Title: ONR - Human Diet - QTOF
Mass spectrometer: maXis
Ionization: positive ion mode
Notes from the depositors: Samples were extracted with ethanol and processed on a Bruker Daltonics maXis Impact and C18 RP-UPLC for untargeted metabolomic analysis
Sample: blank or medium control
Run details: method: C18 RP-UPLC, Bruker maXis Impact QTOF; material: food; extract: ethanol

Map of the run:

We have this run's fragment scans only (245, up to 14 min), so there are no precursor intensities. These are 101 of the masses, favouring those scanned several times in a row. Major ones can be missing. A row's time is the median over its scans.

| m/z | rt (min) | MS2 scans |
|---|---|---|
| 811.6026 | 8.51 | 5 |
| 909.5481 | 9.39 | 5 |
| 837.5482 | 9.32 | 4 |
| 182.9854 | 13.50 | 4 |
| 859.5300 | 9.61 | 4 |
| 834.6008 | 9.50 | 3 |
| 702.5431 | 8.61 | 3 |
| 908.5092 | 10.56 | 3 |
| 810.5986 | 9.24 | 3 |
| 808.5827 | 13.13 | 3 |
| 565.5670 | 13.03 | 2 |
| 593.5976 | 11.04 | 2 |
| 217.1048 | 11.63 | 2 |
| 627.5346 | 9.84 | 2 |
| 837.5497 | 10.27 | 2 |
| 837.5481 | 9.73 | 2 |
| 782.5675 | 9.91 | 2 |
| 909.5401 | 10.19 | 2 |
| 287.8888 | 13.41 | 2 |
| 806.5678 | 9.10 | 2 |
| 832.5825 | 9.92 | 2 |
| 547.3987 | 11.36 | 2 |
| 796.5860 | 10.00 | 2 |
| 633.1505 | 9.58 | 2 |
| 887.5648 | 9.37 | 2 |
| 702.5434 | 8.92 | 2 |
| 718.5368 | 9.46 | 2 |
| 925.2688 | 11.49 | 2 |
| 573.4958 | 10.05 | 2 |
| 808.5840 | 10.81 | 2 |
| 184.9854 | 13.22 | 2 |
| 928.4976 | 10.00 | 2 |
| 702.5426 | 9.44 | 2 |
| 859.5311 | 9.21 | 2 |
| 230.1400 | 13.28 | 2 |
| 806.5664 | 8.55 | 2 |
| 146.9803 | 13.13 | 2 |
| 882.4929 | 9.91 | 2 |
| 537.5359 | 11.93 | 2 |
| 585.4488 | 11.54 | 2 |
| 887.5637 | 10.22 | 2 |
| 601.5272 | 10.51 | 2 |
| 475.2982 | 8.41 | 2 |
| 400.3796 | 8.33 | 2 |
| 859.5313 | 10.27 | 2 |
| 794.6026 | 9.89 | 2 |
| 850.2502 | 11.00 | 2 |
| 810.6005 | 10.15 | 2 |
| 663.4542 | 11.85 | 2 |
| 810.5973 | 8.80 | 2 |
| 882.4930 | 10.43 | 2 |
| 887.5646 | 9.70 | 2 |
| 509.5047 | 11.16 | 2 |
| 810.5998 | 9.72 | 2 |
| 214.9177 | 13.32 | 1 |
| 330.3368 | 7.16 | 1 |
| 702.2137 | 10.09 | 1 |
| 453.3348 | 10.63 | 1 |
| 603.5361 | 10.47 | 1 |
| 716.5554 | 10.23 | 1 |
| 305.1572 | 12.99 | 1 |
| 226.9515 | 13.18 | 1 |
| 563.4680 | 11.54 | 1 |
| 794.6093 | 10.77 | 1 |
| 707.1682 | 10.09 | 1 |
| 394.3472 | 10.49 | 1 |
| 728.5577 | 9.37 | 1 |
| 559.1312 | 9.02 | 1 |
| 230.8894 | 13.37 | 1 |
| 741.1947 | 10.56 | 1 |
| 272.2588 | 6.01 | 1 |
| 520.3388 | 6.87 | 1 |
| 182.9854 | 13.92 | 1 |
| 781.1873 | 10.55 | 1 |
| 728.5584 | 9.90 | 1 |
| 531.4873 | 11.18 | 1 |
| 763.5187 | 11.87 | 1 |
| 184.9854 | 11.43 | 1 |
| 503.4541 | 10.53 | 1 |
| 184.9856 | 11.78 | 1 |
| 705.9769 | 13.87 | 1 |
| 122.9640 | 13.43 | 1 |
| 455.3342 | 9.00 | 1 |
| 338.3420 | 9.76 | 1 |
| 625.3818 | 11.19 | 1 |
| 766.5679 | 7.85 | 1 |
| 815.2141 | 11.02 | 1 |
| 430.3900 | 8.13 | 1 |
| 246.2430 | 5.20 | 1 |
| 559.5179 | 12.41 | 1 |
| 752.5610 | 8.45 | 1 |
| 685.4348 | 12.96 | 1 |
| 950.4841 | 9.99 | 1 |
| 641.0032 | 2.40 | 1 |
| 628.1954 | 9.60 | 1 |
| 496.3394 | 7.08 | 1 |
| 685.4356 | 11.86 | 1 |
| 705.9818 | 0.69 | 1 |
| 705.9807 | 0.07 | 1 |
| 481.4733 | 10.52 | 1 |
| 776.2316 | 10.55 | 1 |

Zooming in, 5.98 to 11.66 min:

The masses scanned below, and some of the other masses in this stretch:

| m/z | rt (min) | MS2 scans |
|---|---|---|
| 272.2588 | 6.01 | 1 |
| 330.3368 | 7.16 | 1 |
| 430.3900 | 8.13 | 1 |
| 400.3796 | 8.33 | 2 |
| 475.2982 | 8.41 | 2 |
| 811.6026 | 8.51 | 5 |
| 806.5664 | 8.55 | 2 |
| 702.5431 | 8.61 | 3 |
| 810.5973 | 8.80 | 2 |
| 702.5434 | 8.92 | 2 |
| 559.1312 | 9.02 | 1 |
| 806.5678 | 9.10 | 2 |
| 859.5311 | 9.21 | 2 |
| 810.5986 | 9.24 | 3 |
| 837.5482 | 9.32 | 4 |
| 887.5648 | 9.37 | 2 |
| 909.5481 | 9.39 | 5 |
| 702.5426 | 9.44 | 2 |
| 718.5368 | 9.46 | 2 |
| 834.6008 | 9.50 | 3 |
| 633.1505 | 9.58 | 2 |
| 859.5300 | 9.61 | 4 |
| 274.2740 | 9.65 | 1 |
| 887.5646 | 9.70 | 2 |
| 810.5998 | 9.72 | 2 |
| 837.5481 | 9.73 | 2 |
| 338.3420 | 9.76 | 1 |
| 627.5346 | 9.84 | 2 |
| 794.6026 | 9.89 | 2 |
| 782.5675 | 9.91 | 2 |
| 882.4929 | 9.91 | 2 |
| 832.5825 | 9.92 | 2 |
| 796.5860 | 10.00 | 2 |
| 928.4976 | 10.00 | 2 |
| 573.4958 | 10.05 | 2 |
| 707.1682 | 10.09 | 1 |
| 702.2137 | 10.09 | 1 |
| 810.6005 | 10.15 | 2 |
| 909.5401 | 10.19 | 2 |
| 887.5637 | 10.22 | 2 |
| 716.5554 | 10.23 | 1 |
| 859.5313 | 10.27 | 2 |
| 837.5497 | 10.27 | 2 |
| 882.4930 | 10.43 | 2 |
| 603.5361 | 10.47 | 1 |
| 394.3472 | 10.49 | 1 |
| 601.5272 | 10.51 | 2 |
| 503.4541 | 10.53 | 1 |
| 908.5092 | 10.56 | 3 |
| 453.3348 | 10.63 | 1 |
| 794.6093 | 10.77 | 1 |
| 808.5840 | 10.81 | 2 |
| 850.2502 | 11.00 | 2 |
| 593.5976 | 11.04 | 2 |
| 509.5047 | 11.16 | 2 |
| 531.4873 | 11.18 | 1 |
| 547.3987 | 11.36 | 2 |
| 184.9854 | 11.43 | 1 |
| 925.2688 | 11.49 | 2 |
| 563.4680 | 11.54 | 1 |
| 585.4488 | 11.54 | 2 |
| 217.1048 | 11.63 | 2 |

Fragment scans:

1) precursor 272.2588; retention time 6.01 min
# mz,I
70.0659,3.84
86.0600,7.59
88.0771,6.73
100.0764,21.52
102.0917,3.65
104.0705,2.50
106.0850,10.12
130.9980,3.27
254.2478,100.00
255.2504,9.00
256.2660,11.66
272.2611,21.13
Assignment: Ion C16H34NO2+, likely [M+H]+ of C16H33NO2; structure open.
Possible structures for C16H33NO2 [M+H]+ (probability):
- 11% CCCCCCCCCCCCN1CCOC(O)C1 (in silico)
- 89% not listed
Peaks:
- 86.0600 C4H8NO+
- 100.0764 C5H10NO+
- 254.2478 C16H32NO+
- 272.2611 C16H34NO2+ (precursor)

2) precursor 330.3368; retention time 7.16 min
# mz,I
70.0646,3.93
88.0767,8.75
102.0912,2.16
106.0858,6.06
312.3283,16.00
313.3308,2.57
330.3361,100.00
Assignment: The ion is C20H44NO2+. Likely class: Fatty Acyls.

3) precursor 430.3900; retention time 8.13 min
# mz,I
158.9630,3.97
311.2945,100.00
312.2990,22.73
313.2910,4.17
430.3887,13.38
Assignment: Tentatively bis(2-hydroxyethyl)-methyl-(2-octadecanoyloxyethyl)azanium, CCCCCCCCCCCCCCCCCC(=O)OCC[N+](C)(CCO)CCO or a related isomer (C25H52NO4, [M]+).
Peaks:
- 311.2945 C20H39O2+
- 430.3887 C25H52NO4+ (precursor)

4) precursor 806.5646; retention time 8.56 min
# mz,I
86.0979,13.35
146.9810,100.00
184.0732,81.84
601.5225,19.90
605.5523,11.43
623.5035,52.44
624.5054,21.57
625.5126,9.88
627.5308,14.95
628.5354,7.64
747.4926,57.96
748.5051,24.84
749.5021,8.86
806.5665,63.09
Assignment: Best ion formula, uncertain: C44H82NNaO8P+. This scan alone may not settle the call.
Peaks:
- 146.9810 C2H5NaO4P+
- 601.5225 C42H67NO+•
- 605.5523 C39H73O4+
- 627.5308 C39H72NaO4+
- 747.4926 C41H73NaO8P+
- 806.5665 C44H82NNaO8P+ (precursor)

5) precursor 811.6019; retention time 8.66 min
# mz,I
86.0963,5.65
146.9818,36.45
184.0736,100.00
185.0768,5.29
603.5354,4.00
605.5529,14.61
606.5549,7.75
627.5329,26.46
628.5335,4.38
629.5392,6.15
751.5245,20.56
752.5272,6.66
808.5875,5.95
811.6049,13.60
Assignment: Likely the lipid PC 38:4 (C46H84NO8P, [M+H]+). The selected precursor is its M+1 isotope peak.

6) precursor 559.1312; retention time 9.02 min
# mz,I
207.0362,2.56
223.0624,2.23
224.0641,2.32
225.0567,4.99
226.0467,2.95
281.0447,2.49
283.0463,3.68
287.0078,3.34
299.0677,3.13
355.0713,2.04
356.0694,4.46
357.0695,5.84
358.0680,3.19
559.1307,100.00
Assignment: Reads as siloxane background ion. This scan alone may not settle the call.

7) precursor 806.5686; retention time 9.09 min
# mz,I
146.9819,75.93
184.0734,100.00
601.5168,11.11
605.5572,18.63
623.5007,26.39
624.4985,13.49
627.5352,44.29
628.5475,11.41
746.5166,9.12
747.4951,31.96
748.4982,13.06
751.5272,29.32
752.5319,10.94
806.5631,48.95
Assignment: Ion C46H81NO8P+, likely [M+H]+ of C46H80NO8P; structure open. Likely class: Glycerophospholipids.
Peaks:
- 184.0734 C5H15NO4P+
- 601.5168 C39H69O4+
- 623.5007 C34H72O7P+
- 627.5352 C41H71O4+
- 628.5475 C44H70NO+
- 747.4951 C43H72O8P+
- 751.5272 C43H76O8P+
- 806.5631 C46H81NO8P+ (precursor)

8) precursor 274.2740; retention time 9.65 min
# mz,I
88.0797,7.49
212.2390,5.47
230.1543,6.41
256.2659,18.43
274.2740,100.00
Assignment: The ion is C16H36NO2+.

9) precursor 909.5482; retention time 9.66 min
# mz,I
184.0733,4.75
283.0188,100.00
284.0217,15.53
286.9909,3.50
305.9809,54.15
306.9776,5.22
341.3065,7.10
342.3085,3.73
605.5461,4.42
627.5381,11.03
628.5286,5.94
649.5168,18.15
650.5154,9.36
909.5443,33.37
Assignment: A weak lead: PI 38:4, C47H83O13P, [M+Na]+.
Peaks:
- 283.0188 C6H13NaO9P+
- 341.3065 C21H41O3+
- 605.5461 C37H74NaO4+
- 909.5443 C47H83NaO13P+ (precursor)

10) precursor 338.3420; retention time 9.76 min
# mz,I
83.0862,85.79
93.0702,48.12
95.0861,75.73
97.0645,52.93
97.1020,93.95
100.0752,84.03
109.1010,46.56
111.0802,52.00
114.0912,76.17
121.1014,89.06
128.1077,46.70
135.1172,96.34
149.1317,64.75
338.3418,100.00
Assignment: Ion C22H44NO+, likely [M+H]+ of C22H43NO; structure open. Likely class: Fatty Acyls.
Peaks:
- 83.0862 C6H11+
- 93.0702 C7H9+
- 95.0861 C7H11+
- 97.0645 C6H9O+
- 97.1020 C7H13+
- 100.0752 C5H10NO+
- 109.1010 C8H13+
- 111.0802 C7H11O+
- 114.0912 C6H12NO+
- 121.1014 C9H13+
- 128.1077 C7H14NO+
- 135.1172 C10H15+
- 149.1317 C11H17+
- 338.3418 C22H44NO+ (precursor)

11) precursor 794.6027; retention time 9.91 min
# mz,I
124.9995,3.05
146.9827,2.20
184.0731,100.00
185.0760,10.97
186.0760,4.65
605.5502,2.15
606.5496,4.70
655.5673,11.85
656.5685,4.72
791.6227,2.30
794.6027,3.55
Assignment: Likely the lipid PC O-38:5 (C46H84NO7P, [M+H]+).
Peaks:
- 184.0731 C5H15NO4P+
- 655.5673 C43H75O4+
- 794.6027 C46H85NO7P+ (precursor)

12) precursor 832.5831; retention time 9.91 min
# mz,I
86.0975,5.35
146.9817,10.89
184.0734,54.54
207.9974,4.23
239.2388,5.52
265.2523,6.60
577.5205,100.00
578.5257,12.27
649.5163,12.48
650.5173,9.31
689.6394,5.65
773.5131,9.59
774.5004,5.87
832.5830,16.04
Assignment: Ion C48H83NO8P+, likely [M+H]+ of C48H82NO8P; structure open. Likely class: Glycerophospholipids. This scan alone may not settle the call.
Peaks:
- 184.0734 C5H15NO4P+
- 265.2523 C18H33O+
- 577.5205 C37H69O4+
- 649.5163 C36H74O7P+
- 650.5173 C42H68NO4+
- 773.5131 C45H74O8P+
- 832.5830 C48H83NO8P+ (precursor)

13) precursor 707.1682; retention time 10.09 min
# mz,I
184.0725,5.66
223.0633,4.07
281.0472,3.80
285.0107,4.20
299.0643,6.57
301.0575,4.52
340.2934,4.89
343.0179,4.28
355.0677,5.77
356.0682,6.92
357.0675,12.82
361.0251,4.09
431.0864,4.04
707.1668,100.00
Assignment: No confident match or formula.

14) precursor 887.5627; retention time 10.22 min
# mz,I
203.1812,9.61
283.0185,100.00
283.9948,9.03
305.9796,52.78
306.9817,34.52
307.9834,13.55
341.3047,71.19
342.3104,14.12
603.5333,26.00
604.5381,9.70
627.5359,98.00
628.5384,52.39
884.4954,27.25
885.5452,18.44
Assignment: Best ion formula, uncertain: C47H84O13P+.

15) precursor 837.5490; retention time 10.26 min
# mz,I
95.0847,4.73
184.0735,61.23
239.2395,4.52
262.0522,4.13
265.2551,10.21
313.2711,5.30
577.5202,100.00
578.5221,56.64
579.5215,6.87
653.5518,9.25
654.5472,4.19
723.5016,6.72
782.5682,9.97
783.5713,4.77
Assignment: Likely the lipid PS 40:6 (C46H78NO10P, [M+H]+). The selected precursor is its M+1 isotope peak.

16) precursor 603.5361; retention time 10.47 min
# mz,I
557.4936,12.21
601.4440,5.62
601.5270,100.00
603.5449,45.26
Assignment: Best ion formula, uncertain: C39H71O4+. Some main peaks are unassigned, so the spectrum may be mixed.

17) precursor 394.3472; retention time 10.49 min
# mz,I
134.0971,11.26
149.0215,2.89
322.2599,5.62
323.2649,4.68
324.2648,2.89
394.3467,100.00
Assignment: Likely DODPA, CC(C)(C)CC(C)(C)c1ccc(Nc2ccc(C(C)(C)CC(C)(C)C)cc2)cc1 (C28H43N, [M+H]+).

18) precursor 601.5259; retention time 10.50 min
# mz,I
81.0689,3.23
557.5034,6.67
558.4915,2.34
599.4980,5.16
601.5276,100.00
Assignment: Best ion formula, uncertain: C36H70N2NaO3+. Another ion of the same compound would help confirm this.

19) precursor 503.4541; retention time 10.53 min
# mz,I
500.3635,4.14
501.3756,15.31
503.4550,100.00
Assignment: The ion is C30H60N2NaO2+. Another ion of the same compound would help confirm this.

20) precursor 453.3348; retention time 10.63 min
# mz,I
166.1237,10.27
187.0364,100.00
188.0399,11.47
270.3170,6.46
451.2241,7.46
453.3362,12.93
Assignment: Best ion formula, uncertain: C28H46NaO3+. Another ion of the same compound would help confirm this.
Peaks:
- 187.0364 C9H8NaO3+
- 453.3362 C28H46NaO3+ (precursor)

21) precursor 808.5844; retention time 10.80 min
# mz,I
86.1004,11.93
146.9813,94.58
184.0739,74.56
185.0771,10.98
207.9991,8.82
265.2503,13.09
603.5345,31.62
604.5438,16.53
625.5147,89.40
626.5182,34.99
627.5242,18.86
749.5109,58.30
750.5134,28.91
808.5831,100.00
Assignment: The ion is C44H84NNaO8P+. Likely class: Glycerophospholipids.
Peaks:
- 146.9813 C2H5NaO4P+
- 207.9991 C3H8NNaO6P+
- 265.2503 C16H34NaO+
- 749.5109 C41H75NaO8P+
- 808.5831 C44H84NNaO8P+ (precursor)

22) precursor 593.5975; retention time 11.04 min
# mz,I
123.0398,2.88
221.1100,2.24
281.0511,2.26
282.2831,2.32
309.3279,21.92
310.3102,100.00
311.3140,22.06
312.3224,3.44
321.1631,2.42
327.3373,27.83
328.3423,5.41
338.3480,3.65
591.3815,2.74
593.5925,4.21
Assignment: [M+H]+ of C38H76N2O2; probably CCCCCCCCCCCCCCCCCC(=O)NCCNC(=O)CCCCCCCCCCCCCCCCC or a near isomer. Likely class: Fatty Acyls.
Peaks:
- 309.3279 C20H41N2+
- 310.3102 C20H40NO+
- 327.3373 C20H43N2O+
- 593.5925 C38H77N2O2+ (precursor)

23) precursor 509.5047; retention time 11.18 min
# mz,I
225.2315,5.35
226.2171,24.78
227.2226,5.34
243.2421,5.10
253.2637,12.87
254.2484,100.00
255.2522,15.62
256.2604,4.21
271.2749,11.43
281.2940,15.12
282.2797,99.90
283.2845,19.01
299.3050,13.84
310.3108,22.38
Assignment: Tentatively N-[2-(tetradecanoylamino)ethyl]hexadecanamide, CCCCCCCCCCCCCCCC(=O)NCCNC(=O)CCCCCCCCCCCCC or a related isomer (C32H64N2O2, [M+H]+). Likely class: Fatty Acyls.
Peaks:
- 226.2171 C14H28NO+
- 253.2637 C16H33N2+
- 254.2484 C16H32NO+
- 271.2749 C16H35N2O+
- 282.2797 C18H36NO+
- 299.3050 C18H39N2O+
- 310.3108 C20H40NO+

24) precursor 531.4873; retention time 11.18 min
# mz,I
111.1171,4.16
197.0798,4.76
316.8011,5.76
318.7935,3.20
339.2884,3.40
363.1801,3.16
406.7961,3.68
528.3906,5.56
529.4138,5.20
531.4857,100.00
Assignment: Elutes with scan 23, and the two masses fit one molecule, C32H64N2O2, as [M+H]+ there and [M+Na]+ here. That would make the ion C32H64N2NaO2+.

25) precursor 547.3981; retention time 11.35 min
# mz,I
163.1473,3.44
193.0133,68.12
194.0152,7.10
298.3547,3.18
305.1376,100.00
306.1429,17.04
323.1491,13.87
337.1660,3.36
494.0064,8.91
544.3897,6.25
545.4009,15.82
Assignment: Ion C33H55O6+, likely [M+H]+ of C33H54O6; structure open. Likely class: Benzene and substituted derivatives.
Possible structures for C33H54O6 [M+H]+ (probability):
- 27% Tris(2-ethylhexyl)trimellitate, CCCCC(CC)COC(=O)c1ccc(C(=O)OCC(CC)CCCC)c(C(=O)OCC(CC)CCCC)c1
- 19% trioctyl benzene-1,2,4-tricarboxylate, CCCCCCCCOC(=O)c1ccc(C(=O)OCCCCCCCC)c(C(=O)OCCCCCCCC)c1
- 5% tris(6-methylheptyl) benzene-1,2,4-tricarboxylate, CC(C)CCCCCOC(=O)c1ccc(C(=O)OCCCCCC(C)C)c(C(=O)OCCCCCC(C)C)c1
- 4% trioctan-2-yl benzene-1,2,4-tricarboxylate, CCCCCCC(C)OC(=O)c1ccc(C(=O)OC(C)CCCCCC)c(C(=O)OC(C)CCCCCC)c1
- 45% not listed
Peaks:
- 193.0133 C9H5O5+
- 305.1376 C17H21O5+
- 323.1491 C17H23O6+

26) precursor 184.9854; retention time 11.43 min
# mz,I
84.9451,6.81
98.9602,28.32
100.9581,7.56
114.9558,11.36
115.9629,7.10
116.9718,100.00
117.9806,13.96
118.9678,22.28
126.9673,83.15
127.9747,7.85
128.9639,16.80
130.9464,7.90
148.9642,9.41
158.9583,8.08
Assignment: Reads as inorganic or metal-containing ion.

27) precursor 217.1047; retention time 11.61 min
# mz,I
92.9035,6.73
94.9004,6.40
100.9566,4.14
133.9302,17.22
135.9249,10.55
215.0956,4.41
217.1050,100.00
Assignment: Reads as inorganic or metal-containing ion.

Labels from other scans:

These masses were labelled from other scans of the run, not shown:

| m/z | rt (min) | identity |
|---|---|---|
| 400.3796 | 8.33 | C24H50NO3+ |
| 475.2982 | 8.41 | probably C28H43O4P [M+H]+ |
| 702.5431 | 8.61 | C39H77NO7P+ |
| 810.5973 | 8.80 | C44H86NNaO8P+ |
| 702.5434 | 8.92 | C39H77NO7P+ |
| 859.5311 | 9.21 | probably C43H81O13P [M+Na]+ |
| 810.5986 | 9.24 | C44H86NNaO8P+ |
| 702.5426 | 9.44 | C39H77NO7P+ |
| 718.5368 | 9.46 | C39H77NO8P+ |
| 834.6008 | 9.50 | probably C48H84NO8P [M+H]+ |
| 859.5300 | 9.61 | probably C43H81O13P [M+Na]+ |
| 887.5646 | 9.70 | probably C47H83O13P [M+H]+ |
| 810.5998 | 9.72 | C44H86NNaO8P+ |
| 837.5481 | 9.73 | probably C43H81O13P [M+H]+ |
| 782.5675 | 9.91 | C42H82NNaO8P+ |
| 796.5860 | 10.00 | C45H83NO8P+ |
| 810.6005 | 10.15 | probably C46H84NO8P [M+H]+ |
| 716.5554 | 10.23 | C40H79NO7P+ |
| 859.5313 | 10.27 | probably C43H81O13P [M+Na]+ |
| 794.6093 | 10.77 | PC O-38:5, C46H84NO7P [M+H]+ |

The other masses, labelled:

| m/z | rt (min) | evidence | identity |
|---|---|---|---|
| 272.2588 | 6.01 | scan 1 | probably C16H33NO2 [M+H]+ |
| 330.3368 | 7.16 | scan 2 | C20H44NO2+ |
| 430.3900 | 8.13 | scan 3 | tentatively bis(2-hydroxyethyl)-methyl-(2-octadecanoyloxyethyl)azanium or an isomer, C25H52NO4 [M]+, usually a lab contaminant |
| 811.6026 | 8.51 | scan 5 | perhaps an isotope peak of C46H85NO8P+ |
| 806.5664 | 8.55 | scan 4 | tentatively C44H82NNaO8P+ |
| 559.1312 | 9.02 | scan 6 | probably a siloxane background ion |
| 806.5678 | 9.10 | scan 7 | probably C46H80NO8P [M+H]+ |
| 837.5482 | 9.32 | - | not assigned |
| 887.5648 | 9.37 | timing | probably [M+H]+ of the molecule that gives 909.5481 (tentatively PI 38:4) |
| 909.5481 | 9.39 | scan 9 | tentatively PI 38:4, C47H83O13P [M+Na]+ |
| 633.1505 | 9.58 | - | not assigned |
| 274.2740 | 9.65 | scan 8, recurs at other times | probably C16H36NO2+ (perhaps background, or a peak's tail) |
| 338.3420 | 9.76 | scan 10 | probably C22H43NO [M+H]+ |
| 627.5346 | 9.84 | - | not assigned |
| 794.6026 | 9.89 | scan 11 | likely PC O-38:5, C46H84NO7P [M+H]+ |
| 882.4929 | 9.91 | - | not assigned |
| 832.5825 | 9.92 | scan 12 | probably C48H82NO8P [M+H]+ |
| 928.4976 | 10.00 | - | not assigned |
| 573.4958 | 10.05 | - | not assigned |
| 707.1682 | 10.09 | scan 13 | not assigned |
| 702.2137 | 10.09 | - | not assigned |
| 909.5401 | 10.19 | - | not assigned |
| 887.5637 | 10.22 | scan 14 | tentatively C47H84O13P+ |
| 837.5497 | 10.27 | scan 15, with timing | probably [M+H]+ of the molecule that gives 859.5313 (C43H81O13P) |
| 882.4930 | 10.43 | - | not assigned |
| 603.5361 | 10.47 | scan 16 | tentatively C39H71O4+ (the spectrum may be mixed) |
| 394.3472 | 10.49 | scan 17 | likely DODPA, C28H43N [M+H]+, usually a lab contaminant |
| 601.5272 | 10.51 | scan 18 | tentatively C36H70N2NaO3+ |
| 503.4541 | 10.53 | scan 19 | probably C30H60N2NaO2+ |
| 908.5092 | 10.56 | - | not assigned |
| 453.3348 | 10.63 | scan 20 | tentatively C28H46NaO3+ |
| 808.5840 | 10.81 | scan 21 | C44H84NNaO8P+ |
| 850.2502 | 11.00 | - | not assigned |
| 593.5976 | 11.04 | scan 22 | likely CCCCCCCCCCCCCCCCCC(=O)NCCNC(=O)CCCCCCCCCCCCCCCCC or an isomer, C38H76N2O2 [M+H]+, usually a lab contaminant |
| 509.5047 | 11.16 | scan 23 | tentatively N-[2-(tetradecanoylamino)ethyl]hexadecanamide or an isomer, C32H64N2O2 [M+H]+, usually a lab contaminant |
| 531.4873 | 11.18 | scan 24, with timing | probably [M+Na]+ of the molecule that gives 509.5047 (C32H64N2O2), usually a lab contaminant |
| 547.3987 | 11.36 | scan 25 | probably C33H54O6 [M+H]+ |
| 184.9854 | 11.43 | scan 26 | probably an inorganic or metal-containing ion |
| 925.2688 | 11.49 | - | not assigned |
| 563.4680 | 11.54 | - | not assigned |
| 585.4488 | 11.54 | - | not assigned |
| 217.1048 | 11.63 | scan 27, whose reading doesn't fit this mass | not assigned |

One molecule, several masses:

- At 9.39 min, 2 masses probably come from one molecule, tentatively PI 38:4 (C47H83O13P): 909.5481 [M+Na]+ and 887.5648 [M+H]+.
- At 10.27 min, 2 masses probably come from one molecule, C43H81O13P: 859.5313 [M+Na]+ and 837.5497 [M+H]+.
- At 11.16 min, 2 masses probably come from one molecule, tentatively N-[2-(tetradecanoylamino)ethyl]hexadecanamide or an isomer (C32H64N2O2), usually a lab contaminant: 509.5047 [M+H]+ and 531.4873 [M+Na]+.